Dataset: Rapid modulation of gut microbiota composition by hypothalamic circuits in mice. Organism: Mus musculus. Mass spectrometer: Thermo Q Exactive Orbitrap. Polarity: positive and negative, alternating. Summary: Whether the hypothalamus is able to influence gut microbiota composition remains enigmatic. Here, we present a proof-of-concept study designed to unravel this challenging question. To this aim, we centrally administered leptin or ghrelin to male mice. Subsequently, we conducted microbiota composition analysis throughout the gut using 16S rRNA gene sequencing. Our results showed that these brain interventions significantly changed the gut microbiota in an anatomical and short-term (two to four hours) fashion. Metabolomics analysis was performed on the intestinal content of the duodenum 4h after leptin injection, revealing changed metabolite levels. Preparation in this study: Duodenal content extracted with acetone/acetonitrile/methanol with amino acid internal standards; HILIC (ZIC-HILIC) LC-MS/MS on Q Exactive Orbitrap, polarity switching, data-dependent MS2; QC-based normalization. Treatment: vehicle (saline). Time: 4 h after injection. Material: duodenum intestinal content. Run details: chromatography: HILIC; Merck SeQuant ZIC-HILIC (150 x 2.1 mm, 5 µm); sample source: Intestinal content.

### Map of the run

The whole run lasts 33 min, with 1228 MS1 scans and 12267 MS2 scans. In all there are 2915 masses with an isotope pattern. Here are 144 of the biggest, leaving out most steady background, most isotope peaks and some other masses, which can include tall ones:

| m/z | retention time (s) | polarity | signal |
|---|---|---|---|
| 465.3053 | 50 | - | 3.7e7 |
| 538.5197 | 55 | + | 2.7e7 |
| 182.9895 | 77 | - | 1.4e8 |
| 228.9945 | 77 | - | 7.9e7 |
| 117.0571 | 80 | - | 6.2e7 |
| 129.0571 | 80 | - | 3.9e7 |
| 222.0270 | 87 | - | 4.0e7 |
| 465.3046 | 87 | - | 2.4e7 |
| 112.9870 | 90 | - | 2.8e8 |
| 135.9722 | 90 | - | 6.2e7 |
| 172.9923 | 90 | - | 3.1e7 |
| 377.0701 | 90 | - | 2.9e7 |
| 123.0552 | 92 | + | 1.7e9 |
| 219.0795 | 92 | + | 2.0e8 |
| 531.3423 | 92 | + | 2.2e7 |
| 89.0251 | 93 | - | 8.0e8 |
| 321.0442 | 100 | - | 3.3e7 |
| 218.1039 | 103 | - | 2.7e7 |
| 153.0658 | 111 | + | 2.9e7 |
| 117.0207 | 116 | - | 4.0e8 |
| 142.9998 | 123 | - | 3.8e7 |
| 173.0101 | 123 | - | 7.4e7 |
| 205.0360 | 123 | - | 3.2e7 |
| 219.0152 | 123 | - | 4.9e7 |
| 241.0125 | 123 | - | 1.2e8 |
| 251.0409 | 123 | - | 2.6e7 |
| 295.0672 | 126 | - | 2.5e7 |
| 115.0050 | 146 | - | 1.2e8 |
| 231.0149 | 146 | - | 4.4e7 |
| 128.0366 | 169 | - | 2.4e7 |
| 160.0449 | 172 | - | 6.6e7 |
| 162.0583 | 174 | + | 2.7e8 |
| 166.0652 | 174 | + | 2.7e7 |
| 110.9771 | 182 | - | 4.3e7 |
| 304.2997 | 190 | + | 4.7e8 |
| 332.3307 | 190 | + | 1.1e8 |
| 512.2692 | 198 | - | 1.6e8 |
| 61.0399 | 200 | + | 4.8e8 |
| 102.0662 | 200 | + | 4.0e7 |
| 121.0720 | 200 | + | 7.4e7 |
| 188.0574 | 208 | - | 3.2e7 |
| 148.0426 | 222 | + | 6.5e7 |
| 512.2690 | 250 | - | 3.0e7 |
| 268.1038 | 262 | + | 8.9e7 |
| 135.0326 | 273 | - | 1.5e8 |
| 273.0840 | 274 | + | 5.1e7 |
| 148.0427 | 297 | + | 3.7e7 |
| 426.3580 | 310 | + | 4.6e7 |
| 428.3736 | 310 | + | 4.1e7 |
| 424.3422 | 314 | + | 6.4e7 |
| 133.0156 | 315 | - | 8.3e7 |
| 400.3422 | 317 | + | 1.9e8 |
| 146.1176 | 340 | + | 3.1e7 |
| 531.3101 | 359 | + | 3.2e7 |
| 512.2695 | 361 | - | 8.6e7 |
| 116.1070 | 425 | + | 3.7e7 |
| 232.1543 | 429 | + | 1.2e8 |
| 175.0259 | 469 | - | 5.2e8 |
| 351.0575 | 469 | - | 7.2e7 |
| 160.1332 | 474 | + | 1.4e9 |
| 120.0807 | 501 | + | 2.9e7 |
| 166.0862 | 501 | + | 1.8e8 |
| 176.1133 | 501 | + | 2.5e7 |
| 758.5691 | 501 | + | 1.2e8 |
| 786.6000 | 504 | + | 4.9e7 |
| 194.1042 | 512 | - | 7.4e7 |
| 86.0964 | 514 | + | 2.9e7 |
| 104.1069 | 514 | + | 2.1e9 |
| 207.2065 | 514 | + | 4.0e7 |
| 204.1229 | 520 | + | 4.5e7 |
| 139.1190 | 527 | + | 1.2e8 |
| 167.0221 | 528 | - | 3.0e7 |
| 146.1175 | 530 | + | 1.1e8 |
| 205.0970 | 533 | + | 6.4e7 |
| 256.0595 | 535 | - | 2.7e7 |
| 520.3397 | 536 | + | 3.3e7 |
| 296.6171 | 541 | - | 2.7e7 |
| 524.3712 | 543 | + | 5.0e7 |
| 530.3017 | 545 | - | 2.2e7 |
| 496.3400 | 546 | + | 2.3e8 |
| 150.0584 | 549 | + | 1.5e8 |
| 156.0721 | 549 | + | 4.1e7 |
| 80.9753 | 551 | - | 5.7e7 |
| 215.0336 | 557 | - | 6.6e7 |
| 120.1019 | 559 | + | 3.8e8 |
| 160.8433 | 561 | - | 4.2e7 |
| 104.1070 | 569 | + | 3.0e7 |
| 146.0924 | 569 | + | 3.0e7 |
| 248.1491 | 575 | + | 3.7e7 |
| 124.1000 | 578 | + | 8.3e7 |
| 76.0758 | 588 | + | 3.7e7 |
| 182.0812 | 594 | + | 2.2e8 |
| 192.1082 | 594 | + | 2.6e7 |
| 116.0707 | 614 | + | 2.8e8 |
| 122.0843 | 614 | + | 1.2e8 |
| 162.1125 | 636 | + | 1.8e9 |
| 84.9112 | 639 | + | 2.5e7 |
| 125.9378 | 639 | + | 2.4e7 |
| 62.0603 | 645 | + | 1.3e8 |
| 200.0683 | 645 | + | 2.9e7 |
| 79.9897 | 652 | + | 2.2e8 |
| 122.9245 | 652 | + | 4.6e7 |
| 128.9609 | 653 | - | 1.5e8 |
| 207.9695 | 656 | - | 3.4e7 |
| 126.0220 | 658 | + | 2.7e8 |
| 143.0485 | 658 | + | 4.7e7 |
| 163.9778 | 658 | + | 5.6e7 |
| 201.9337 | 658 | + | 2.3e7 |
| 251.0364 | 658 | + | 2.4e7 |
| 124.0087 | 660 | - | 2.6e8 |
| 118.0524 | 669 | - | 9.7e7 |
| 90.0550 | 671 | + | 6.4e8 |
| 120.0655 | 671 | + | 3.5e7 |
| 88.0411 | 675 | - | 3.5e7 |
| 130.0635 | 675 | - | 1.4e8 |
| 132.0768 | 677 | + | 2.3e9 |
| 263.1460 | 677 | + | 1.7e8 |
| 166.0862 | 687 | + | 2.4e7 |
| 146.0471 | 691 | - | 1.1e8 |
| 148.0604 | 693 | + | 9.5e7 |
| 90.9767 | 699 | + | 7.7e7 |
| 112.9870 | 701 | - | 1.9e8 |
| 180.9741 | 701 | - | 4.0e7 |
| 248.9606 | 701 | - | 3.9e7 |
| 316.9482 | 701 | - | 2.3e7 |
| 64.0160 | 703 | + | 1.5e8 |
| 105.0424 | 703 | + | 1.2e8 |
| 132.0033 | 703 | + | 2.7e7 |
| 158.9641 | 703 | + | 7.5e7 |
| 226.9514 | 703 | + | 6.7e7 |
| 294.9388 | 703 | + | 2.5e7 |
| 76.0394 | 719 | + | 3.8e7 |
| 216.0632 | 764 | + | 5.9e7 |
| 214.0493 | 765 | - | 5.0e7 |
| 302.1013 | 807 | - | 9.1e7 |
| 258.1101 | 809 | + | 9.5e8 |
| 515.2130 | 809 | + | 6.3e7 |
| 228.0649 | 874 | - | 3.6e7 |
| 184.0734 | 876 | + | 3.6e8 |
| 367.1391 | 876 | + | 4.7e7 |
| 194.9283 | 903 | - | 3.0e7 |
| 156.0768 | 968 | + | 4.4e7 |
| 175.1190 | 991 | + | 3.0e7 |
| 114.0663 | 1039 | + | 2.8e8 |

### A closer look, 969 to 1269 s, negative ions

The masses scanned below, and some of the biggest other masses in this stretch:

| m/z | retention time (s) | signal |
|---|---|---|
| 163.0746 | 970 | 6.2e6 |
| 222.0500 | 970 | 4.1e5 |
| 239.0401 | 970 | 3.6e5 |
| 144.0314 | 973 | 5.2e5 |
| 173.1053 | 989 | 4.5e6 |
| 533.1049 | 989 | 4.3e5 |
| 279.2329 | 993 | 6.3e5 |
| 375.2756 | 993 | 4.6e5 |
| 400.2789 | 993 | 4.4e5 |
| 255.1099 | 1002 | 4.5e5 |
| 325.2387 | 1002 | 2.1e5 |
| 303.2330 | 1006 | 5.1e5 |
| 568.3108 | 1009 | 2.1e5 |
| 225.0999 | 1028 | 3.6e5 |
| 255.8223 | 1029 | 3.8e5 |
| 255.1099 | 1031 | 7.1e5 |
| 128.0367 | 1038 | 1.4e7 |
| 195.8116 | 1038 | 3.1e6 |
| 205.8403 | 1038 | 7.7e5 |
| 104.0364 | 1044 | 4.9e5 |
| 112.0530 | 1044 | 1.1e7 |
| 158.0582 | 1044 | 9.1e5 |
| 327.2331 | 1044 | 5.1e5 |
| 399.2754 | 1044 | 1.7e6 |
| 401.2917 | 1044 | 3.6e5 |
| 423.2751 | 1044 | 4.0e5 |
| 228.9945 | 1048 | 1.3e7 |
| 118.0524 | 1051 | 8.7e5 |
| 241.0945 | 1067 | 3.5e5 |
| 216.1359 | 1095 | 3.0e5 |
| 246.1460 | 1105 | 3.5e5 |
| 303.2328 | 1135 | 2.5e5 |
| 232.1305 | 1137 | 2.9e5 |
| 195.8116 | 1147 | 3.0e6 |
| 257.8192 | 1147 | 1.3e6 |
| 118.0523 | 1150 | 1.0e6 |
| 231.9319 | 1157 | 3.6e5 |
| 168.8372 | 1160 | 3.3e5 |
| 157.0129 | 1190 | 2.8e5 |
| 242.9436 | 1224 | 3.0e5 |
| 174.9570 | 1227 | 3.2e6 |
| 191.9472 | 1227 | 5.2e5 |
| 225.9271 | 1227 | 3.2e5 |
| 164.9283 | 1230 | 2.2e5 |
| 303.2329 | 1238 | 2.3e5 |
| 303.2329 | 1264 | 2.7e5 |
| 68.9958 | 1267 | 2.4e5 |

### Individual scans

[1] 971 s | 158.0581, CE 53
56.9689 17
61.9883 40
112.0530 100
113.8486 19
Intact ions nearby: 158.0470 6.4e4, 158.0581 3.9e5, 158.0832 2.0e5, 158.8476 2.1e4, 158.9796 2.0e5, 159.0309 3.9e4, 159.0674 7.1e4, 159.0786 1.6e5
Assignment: Ion formula probably C3H13NO4P-. This scan alone may not settle the call.

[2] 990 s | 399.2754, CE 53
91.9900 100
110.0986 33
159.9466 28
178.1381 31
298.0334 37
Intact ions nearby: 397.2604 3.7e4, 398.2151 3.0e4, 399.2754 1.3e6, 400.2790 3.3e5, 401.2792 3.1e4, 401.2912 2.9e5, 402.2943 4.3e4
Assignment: Ion formula probably C22H39O6-. Much of the strong signal is not assigned to this ion.

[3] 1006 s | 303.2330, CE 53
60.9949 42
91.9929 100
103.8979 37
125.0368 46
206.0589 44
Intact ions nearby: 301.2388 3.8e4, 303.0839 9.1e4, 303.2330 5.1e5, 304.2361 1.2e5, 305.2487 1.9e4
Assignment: Ion formula probably C20H31O2-. Much of the strong signal is not assigned to this ion.

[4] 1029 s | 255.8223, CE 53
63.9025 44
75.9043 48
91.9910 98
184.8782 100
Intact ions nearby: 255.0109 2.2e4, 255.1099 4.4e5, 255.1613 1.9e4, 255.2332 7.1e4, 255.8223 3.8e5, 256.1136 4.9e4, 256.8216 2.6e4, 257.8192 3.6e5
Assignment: Likely inorganic or metal-containing ion.

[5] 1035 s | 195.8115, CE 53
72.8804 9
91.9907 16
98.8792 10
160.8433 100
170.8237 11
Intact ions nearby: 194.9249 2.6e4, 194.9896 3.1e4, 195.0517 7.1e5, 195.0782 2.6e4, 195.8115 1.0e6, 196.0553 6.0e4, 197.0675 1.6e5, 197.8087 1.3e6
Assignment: Likely inorganic or metal-containing ion.

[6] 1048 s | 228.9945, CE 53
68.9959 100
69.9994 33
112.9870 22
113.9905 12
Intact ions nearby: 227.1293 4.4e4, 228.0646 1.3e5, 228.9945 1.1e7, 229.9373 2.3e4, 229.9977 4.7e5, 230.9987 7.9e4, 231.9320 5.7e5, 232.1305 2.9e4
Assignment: Composition C4H3F6O4-; not identified further. Likely class: Organooxygen compounds. This scan alone may not settle the call.
Annotated peaks: 68.9959 CF3-

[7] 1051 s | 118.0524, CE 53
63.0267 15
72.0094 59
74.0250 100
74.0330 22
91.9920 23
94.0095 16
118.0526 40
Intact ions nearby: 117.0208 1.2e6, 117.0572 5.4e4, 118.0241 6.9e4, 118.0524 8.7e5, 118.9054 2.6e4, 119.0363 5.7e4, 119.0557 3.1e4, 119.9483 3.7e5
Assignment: By mass alone: 74.0250 C2H4NO2-, 72.0094 C2H2NO2-.

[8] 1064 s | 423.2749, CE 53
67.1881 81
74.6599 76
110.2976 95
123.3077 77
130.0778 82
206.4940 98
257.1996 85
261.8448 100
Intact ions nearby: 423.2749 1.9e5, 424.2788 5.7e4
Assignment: Ion formula probably C24H39O6-. Much of the strong signal is not assigned to this ion.

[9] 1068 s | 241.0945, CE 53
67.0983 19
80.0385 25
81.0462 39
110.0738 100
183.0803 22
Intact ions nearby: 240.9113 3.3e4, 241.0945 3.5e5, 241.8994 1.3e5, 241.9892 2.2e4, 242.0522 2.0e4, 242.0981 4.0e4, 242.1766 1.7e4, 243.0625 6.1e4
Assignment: Tentative formulas, best first: C9H13N4O4- 0.35. By mass alone: 81.0462 C4H5N2-.

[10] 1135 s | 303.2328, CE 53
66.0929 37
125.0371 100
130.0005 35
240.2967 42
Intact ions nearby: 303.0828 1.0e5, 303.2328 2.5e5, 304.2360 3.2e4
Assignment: Ion formula probably C20H31O2-. Much of the strong signal is not assigned to this ion.

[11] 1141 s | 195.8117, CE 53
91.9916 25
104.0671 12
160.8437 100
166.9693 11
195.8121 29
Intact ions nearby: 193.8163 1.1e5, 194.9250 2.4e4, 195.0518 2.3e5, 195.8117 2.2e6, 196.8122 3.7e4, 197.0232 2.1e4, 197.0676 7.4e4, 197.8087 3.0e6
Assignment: Likely inorganic or metal-containing ion.

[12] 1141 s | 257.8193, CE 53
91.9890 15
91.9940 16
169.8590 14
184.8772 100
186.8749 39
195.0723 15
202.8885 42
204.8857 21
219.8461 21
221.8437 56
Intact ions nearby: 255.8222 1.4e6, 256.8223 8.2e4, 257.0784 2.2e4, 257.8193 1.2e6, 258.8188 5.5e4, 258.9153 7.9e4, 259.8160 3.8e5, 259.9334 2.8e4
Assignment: Likely inorganic or metal-containing ion.

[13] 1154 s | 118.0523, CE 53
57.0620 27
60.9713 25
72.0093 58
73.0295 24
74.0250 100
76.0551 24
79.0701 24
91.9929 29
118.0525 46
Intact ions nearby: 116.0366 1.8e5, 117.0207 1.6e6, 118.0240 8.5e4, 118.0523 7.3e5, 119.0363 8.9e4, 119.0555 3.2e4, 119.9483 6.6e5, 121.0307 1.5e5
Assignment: By mass alone: 74.0250 C2H4NO2-, 73.0295 C3H5O2-, 72.0093 C2H2NO2-.

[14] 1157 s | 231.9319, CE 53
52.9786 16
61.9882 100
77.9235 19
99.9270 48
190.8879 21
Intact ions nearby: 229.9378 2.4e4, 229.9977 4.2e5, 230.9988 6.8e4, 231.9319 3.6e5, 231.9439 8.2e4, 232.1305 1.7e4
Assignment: Likely inorganic or metal-containing ion.

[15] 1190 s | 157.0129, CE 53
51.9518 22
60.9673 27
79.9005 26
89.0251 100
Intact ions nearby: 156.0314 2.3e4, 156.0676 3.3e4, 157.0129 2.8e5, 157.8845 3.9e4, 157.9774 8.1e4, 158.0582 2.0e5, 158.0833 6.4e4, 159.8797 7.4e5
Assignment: Likely inorganic or metal-containing ion.

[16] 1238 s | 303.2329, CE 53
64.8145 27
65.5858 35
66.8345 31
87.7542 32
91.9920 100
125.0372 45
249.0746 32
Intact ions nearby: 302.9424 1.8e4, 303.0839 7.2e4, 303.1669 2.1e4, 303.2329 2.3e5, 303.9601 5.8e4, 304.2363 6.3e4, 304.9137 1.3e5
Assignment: Ion formula probably C20H31O2-. Much of the strong signal is not assigned to this ion.

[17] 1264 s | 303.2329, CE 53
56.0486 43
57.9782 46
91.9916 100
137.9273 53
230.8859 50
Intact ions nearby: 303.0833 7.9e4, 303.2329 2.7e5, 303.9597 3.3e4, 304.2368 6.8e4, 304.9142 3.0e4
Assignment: Ion formula probably C20H31O2-. Much of the strong signal is not assigned to this ion.

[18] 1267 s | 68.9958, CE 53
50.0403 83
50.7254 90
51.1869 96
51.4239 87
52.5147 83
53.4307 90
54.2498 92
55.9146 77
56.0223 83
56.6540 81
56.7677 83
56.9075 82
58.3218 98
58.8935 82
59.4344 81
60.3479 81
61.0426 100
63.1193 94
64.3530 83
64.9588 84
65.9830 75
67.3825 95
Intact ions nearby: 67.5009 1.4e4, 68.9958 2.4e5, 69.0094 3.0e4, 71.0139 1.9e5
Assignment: Likely inorganic or metal-containing ion.

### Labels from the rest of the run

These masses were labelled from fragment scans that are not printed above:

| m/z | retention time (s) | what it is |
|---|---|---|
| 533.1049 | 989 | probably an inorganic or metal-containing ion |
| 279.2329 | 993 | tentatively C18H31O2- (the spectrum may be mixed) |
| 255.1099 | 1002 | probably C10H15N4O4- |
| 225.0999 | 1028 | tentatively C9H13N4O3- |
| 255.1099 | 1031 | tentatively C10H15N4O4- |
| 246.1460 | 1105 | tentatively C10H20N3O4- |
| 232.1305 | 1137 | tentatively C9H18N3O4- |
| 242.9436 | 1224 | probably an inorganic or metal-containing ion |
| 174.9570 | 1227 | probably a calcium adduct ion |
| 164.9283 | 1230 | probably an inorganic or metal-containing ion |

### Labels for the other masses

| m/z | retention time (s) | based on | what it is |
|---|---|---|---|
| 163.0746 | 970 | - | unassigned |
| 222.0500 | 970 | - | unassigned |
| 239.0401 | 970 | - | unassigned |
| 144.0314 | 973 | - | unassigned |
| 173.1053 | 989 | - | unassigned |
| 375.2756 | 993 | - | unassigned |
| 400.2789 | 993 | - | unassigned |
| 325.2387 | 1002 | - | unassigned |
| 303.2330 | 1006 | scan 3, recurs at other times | tentatively C20H31O2- (the spectrum may be mixed) (perhaps background, or a peak's tail) |
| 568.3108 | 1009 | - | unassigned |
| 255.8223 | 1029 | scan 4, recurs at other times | probably an inorganic or metal-containing ion (perhaps background, or a peak's tail) |
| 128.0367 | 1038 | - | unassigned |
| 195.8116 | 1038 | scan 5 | probably an inorganic or metal-containing ion |
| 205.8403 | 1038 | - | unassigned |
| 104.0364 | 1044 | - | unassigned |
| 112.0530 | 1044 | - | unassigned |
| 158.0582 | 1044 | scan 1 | tentatively C3H13NO4P- |
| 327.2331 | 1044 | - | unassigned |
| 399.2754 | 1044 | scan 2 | tentatively C22H39O6- (the spectrum may be mixed) |
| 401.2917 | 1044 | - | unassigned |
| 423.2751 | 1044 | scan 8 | tentatively C24H39O6- (the spectrum may be mixed) |
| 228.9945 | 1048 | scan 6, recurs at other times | probably C4H3F6O4- (perhaps background, or a peak's tail) |
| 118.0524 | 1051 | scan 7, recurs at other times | unassigned (perhaps background, or a peak's tail) |
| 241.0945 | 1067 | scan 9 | unassigned |
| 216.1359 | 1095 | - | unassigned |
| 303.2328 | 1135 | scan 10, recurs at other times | tentatively C20H31O2- (the spectrum may be mixed) (perhaps background, or a peak's tail) |
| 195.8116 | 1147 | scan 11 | probably an inorganic or metal-containing ion |
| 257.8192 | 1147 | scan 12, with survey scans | probably an isotope peak of 255.8222 |
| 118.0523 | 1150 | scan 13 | unassigned |
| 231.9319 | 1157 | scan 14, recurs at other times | probably an inorganic or metal-containing ion (perhaps background, or a peak's tail) |
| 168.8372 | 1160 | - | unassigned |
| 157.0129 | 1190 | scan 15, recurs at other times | probably an inorganic or metal-containing ion (perhaps background, or a peak's tail) |
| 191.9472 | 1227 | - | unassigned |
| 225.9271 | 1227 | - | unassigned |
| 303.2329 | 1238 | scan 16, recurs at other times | tentatively C20H31O2- (the spectrum may be mixed) (perhaps background, or a peak's tail) |
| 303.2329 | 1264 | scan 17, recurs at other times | tentatively C20H31O2- (the spectrum may be mixed) (perhaps background, or a peak's tail) |
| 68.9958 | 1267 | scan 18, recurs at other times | probably an inorganic or metal-containing ion (perhaps background, or a peak's tail) |